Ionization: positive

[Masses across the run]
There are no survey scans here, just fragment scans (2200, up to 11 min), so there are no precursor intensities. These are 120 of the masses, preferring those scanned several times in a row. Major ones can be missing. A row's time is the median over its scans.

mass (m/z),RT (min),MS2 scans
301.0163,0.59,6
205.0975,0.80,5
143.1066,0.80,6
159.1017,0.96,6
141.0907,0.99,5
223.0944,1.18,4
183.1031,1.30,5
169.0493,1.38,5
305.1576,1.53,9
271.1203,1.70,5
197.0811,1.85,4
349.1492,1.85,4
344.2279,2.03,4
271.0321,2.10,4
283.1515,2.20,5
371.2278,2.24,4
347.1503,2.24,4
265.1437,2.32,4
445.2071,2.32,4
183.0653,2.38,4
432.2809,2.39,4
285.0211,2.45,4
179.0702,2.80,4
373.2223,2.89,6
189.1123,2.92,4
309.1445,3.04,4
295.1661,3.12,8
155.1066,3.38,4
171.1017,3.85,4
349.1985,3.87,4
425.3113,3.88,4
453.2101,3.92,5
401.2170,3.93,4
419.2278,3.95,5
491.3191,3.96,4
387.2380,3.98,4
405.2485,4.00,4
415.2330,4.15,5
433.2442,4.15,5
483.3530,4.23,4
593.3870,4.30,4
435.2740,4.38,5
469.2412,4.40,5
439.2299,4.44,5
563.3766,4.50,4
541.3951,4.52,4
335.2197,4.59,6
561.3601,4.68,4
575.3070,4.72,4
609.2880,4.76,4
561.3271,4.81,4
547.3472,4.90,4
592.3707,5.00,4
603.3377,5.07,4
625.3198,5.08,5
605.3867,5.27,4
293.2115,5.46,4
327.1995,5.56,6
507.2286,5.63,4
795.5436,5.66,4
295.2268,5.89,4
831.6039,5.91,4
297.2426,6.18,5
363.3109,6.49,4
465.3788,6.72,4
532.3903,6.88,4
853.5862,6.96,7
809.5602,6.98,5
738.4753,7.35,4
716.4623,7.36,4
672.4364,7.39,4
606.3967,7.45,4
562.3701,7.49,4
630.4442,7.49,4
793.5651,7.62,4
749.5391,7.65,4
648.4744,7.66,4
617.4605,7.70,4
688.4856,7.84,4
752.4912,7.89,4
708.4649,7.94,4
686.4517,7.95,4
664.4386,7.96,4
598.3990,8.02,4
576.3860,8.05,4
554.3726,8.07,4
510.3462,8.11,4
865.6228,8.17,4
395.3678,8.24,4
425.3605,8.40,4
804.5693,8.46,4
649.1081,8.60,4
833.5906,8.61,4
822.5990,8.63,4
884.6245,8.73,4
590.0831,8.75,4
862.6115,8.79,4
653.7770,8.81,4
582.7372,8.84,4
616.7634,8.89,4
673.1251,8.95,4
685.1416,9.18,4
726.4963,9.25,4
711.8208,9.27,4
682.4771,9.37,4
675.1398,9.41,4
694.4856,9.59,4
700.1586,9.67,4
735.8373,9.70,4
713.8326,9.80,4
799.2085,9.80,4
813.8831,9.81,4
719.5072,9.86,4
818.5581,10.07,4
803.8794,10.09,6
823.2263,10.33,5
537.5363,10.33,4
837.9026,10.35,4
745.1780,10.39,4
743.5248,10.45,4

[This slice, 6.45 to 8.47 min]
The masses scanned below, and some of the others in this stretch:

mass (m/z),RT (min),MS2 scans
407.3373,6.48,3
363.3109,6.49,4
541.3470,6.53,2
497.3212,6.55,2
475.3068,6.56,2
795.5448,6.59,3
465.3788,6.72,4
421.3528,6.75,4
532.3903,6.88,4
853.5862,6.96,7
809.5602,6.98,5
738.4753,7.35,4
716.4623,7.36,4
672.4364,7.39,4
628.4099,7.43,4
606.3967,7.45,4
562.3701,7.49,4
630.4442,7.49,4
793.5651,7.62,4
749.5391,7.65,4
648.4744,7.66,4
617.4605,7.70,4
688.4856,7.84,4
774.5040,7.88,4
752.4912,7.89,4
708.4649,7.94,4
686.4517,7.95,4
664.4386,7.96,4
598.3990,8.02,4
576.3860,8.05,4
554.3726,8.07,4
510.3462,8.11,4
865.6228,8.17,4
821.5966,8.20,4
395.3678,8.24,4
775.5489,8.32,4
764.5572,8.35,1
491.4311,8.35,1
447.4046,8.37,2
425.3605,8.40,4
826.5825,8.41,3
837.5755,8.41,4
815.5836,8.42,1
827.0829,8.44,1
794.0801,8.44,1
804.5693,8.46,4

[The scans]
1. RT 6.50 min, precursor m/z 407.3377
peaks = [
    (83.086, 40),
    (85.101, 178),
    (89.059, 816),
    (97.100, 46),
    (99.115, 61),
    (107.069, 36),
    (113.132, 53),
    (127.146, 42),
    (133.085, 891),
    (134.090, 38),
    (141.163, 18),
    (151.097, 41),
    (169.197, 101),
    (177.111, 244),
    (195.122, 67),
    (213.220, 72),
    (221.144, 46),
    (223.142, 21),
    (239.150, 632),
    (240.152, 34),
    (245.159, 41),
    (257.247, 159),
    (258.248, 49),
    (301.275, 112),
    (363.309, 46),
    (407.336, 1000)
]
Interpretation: [M+H]+ of C22H46O6; probably Laureth-5, CCCCCCCCCCCCOCCOCCOCCOCCOCCO or a near isomer. (p = 0.71)

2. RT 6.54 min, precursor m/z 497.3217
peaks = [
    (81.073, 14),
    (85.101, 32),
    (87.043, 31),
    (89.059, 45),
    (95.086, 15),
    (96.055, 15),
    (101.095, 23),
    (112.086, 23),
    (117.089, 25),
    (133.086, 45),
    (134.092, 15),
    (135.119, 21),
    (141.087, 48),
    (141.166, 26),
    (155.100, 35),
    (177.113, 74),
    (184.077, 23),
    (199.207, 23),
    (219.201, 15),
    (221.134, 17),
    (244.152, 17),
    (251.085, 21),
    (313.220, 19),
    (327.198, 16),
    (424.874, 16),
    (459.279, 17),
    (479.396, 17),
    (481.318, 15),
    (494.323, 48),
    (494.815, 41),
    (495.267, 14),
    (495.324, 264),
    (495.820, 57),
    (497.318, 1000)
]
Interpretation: Small ions: 133.086 C6H13O3+, 96.055 C4H6N3+, 89.059 C4H9O2+, 87.043 C4H7O2+, 85.101 C6H13+. Possible markers: 133.086 (polyethylene glycol unit), 89.059 (polyethylene glycol unit).

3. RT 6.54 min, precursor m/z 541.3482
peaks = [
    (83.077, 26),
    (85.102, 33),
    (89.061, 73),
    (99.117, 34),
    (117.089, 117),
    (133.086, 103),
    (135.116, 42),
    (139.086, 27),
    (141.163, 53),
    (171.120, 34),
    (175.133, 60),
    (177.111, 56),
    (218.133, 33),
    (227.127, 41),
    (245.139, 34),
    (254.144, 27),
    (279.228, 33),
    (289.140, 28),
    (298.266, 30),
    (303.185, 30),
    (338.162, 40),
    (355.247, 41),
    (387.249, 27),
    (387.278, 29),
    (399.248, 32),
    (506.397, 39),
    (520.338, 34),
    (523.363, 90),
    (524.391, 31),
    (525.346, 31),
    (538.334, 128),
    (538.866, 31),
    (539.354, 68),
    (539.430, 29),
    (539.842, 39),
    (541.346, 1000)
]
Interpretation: Small ions: 141.163 C10H21+, 139.086 C7H11N2O+, 133.086 C6H13O3+, 85.102 C6H13+. Possible markers: 133.086 (polyethylene glycol unit).

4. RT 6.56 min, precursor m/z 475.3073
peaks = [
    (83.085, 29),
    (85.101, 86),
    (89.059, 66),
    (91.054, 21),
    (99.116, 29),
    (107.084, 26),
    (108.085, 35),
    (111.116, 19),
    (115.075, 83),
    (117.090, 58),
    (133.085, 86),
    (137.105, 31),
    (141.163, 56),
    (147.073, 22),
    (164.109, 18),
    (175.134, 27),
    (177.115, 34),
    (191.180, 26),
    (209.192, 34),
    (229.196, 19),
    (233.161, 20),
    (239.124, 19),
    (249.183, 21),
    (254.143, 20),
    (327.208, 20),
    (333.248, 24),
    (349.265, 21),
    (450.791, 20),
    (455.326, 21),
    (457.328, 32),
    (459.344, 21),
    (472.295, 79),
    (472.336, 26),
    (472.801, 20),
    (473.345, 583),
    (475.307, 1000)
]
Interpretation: Ion formula probably C28H43O6+. The call may need more than this one scan.

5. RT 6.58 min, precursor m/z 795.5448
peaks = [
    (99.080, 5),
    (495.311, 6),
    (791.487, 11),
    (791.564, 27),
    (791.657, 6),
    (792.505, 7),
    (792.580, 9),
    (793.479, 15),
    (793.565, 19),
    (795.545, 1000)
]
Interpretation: Ion formula probably C39H80NaO14+. This ion alone may not settle the call.

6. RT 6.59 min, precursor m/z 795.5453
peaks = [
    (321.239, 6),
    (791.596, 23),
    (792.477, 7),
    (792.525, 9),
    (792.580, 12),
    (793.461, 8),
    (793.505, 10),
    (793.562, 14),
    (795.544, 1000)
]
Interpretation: Ion formula probably C39H80NaO14+. This ion alone may not settle the call.

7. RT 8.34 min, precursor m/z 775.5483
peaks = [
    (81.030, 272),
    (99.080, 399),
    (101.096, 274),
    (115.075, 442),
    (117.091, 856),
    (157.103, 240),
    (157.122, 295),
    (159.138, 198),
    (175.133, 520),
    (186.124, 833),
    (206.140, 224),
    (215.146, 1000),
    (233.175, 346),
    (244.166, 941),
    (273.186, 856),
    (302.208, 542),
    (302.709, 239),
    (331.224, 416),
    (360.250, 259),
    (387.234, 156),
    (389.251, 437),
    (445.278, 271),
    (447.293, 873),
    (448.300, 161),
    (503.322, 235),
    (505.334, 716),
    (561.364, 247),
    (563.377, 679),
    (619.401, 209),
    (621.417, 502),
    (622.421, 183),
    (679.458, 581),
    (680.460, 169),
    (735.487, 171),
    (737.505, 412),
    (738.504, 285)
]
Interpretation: Small ions: 159.138 C9H19O2+, 117.091 C6H13O2+, 101.096 C6H13O+.

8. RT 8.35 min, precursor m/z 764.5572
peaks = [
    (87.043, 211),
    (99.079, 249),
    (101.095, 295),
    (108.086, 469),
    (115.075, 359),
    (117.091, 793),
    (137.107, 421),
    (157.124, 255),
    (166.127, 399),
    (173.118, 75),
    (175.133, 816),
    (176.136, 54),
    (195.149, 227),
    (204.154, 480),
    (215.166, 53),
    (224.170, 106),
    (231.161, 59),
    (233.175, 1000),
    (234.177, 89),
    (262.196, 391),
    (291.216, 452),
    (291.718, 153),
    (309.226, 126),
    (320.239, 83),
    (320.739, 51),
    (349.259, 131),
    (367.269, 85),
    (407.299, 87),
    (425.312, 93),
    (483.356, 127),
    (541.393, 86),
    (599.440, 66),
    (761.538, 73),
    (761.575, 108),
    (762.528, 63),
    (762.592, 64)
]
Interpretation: Ion formula probably C44H79NO7P+. This scan alone may not settle the call.

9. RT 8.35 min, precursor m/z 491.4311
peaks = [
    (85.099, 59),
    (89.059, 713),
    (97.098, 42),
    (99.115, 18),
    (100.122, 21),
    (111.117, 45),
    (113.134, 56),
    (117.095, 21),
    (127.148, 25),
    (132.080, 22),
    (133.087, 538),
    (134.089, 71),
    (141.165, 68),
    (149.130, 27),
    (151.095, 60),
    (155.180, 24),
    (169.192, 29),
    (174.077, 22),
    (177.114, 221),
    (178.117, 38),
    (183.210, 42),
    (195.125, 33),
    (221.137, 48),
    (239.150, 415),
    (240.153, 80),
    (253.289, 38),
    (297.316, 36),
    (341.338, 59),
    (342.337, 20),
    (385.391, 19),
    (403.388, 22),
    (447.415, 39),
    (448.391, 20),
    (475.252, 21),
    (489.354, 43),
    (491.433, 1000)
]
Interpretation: Small ions: 111.117 C8H15+, 89.059 C4H9O2+. Possible markers: 89.059 (polyethylene glycol unit).

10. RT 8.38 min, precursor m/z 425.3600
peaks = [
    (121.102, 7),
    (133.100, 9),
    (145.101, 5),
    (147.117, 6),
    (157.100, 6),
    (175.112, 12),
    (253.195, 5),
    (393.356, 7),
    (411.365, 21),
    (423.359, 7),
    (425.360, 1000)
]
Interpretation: Ion formula C24H50NaO4+; adduct and structure open. This ion alone may not settle the call.

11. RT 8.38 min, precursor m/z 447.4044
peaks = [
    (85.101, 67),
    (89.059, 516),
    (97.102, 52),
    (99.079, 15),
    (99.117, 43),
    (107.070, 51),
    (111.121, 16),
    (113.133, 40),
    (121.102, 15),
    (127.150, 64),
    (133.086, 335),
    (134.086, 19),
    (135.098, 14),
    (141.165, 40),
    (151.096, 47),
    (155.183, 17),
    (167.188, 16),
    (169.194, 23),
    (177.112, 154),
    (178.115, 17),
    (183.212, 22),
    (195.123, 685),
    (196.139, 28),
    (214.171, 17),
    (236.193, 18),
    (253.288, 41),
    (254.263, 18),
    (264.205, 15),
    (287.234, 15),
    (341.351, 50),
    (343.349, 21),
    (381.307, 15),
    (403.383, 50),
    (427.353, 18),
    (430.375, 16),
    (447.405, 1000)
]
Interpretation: Likely formula C26H54O5 ([M+H]+, ion C26H55O5+). (p = 0.94).
Structure candidates for C26H54O5 [M+H]+, most likely first:
- 2-[2-[2-(2-octadecoxyethoxy)ethoxy]ethoxy]ethanol, CCCCCCCCCCCCCCCCCCOCCOCCOCCOCCO, p=0.49
- something else, p=0.51

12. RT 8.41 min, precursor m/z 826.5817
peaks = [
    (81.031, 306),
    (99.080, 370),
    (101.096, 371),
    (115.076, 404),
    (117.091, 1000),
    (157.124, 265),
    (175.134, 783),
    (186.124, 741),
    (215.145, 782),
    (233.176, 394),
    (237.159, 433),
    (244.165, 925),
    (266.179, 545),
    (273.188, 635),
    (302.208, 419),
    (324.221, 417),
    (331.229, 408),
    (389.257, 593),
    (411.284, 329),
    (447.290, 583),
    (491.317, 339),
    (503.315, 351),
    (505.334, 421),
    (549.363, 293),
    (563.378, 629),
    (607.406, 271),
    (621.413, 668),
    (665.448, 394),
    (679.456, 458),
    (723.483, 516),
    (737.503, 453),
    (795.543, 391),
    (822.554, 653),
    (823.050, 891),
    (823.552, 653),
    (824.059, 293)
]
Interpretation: Small ions: 117.091 C6H13O2+, 115.076 C6H11O2+, 99.080 C6H11O+.

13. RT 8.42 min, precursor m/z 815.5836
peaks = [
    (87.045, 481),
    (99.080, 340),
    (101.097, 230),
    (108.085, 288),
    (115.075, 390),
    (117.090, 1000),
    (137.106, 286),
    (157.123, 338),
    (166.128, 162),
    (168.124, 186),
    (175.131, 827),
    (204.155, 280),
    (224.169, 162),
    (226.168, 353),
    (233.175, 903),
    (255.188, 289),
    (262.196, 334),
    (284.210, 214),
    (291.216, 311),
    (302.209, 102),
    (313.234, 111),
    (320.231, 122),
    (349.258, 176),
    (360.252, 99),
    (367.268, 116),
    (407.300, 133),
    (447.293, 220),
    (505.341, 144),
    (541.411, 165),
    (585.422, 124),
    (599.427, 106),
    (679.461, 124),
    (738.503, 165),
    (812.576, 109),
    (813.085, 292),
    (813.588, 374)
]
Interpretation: Small ions: 115.075 C6H11O2+, 99.080 C6H11O+.

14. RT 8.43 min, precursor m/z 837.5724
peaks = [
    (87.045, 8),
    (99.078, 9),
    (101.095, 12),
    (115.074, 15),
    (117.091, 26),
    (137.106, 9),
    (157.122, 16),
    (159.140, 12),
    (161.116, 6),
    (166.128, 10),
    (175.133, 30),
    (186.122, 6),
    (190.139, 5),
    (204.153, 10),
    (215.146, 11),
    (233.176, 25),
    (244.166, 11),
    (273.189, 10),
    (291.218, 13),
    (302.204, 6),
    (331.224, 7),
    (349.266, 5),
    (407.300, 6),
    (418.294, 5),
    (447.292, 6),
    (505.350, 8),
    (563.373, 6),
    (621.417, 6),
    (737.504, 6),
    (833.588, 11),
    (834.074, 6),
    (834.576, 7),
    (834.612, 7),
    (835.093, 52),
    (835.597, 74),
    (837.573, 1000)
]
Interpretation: Small ions: 137.106 C8H13N2+, 117.091 C6H13O2+, 87.045 C4H7O2+.

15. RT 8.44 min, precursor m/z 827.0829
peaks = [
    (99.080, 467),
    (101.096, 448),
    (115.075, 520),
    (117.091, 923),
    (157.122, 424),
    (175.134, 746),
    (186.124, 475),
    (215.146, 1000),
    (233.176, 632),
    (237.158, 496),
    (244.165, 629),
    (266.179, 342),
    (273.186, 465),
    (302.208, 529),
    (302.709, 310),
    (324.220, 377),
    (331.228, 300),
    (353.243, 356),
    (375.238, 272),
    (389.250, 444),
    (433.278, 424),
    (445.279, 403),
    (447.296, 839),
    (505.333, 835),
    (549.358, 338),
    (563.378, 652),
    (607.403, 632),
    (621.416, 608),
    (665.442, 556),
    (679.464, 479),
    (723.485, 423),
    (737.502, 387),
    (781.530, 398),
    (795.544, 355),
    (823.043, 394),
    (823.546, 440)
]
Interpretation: Small ions: 157.122 C9H17O2+, 117.091 C6H13O2+, 115.075 C6H11O2+, 101.096 C6H13O+.

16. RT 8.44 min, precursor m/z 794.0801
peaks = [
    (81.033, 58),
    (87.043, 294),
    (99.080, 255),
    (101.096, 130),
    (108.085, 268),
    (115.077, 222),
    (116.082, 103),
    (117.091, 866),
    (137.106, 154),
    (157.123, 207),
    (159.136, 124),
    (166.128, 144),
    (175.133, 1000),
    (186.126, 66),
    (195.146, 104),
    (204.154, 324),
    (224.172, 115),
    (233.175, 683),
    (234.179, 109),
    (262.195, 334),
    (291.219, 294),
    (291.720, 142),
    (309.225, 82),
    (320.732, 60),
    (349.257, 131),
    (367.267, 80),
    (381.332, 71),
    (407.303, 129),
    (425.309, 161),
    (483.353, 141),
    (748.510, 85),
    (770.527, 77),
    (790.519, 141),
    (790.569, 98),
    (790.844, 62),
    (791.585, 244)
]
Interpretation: Small ions: 117.091 C6H13O2+, 101.096 C6H13O+, 99.080 C6H11O+, 87.043 C4H7O2+.

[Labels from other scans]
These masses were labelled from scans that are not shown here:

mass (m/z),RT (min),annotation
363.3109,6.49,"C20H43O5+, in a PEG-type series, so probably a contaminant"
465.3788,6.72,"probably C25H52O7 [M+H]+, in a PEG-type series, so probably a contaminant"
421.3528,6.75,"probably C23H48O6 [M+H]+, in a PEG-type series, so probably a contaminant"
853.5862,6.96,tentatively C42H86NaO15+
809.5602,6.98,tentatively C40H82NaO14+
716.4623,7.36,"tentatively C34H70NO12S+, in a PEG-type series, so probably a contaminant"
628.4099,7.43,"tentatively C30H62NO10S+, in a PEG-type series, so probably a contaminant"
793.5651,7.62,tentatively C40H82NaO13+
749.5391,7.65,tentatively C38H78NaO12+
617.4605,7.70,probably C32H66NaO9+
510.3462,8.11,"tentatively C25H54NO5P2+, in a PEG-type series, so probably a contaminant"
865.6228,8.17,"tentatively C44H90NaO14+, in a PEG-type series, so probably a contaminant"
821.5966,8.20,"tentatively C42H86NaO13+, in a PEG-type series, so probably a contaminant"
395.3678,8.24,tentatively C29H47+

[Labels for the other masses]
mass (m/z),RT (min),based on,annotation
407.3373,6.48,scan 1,"likely Laureth-5 or an isomer, C22H46O6 [M+H]+, usually a lab contaminant"
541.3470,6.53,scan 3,unknown
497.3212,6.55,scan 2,unknown
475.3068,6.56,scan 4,tentatively C28H43O6+
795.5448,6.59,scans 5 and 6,tentatively C39H80NaO14+
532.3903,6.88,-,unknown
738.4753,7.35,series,"likely a PEG-type polymer or detergent, one of a series 44.026 Da apart in neutral mass"
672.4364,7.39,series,"likely a PEG-type polymer or detergent, one of a series 44.026 Da apart in neutral mass"
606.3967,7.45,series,"likely a PEG-type polymer or detergent, one of a series 44.026 Da apart in neutral mass"
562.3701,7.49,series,"likely a PEG-type polymer or detergent, one of a series 44.026 Da apart in neutral mass"
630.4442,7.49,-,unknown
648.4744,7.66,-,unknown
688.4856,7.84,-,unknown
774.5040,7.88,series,"likely a PEG-type polymer or detergent, one of a series 44.026 Da apart in neutral mass"
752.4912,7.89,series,"likely a PEG-type polymer or detergent, one of a series 44.026 Da apart in neutral mass"
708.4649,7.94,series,"likely a PEG-type polymer or detergent, one of a series 44.026 Da apart in neutral mass"
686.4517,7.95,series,"likely a PEG-type polymer or detergent, one of a series 44.026 Da apart in neutral mass"
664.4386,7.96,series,"likely a PEG-type polymer or detergent, one of a series 44.026 Da apart in neutral mass"
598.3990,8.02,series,"likely a PEG-type polymer or detergent, one of a series 44.026 Da apart in neutral mass"
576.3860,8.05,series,"likely a PEG-type polymer or detergent, one of a series 44.026 Da apart in neutral mass"
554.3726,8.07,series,"likely a PEG-type polymer or detergent, one of a series 44.026 Da apart in neutral mass"
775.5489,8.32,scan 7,unknown
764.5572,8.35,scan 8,tentatively C44H79NO7P+
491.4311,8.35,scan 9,unknown
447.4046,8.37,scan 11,probably C26H54O5 [M+H]+
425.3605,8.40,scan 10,probably C24H50NaO4+
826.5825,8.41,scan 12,unknown
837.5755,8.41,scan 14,unknown
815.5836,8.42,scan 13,unknown
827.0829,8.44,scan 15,unknown
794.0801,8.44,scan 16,unknown
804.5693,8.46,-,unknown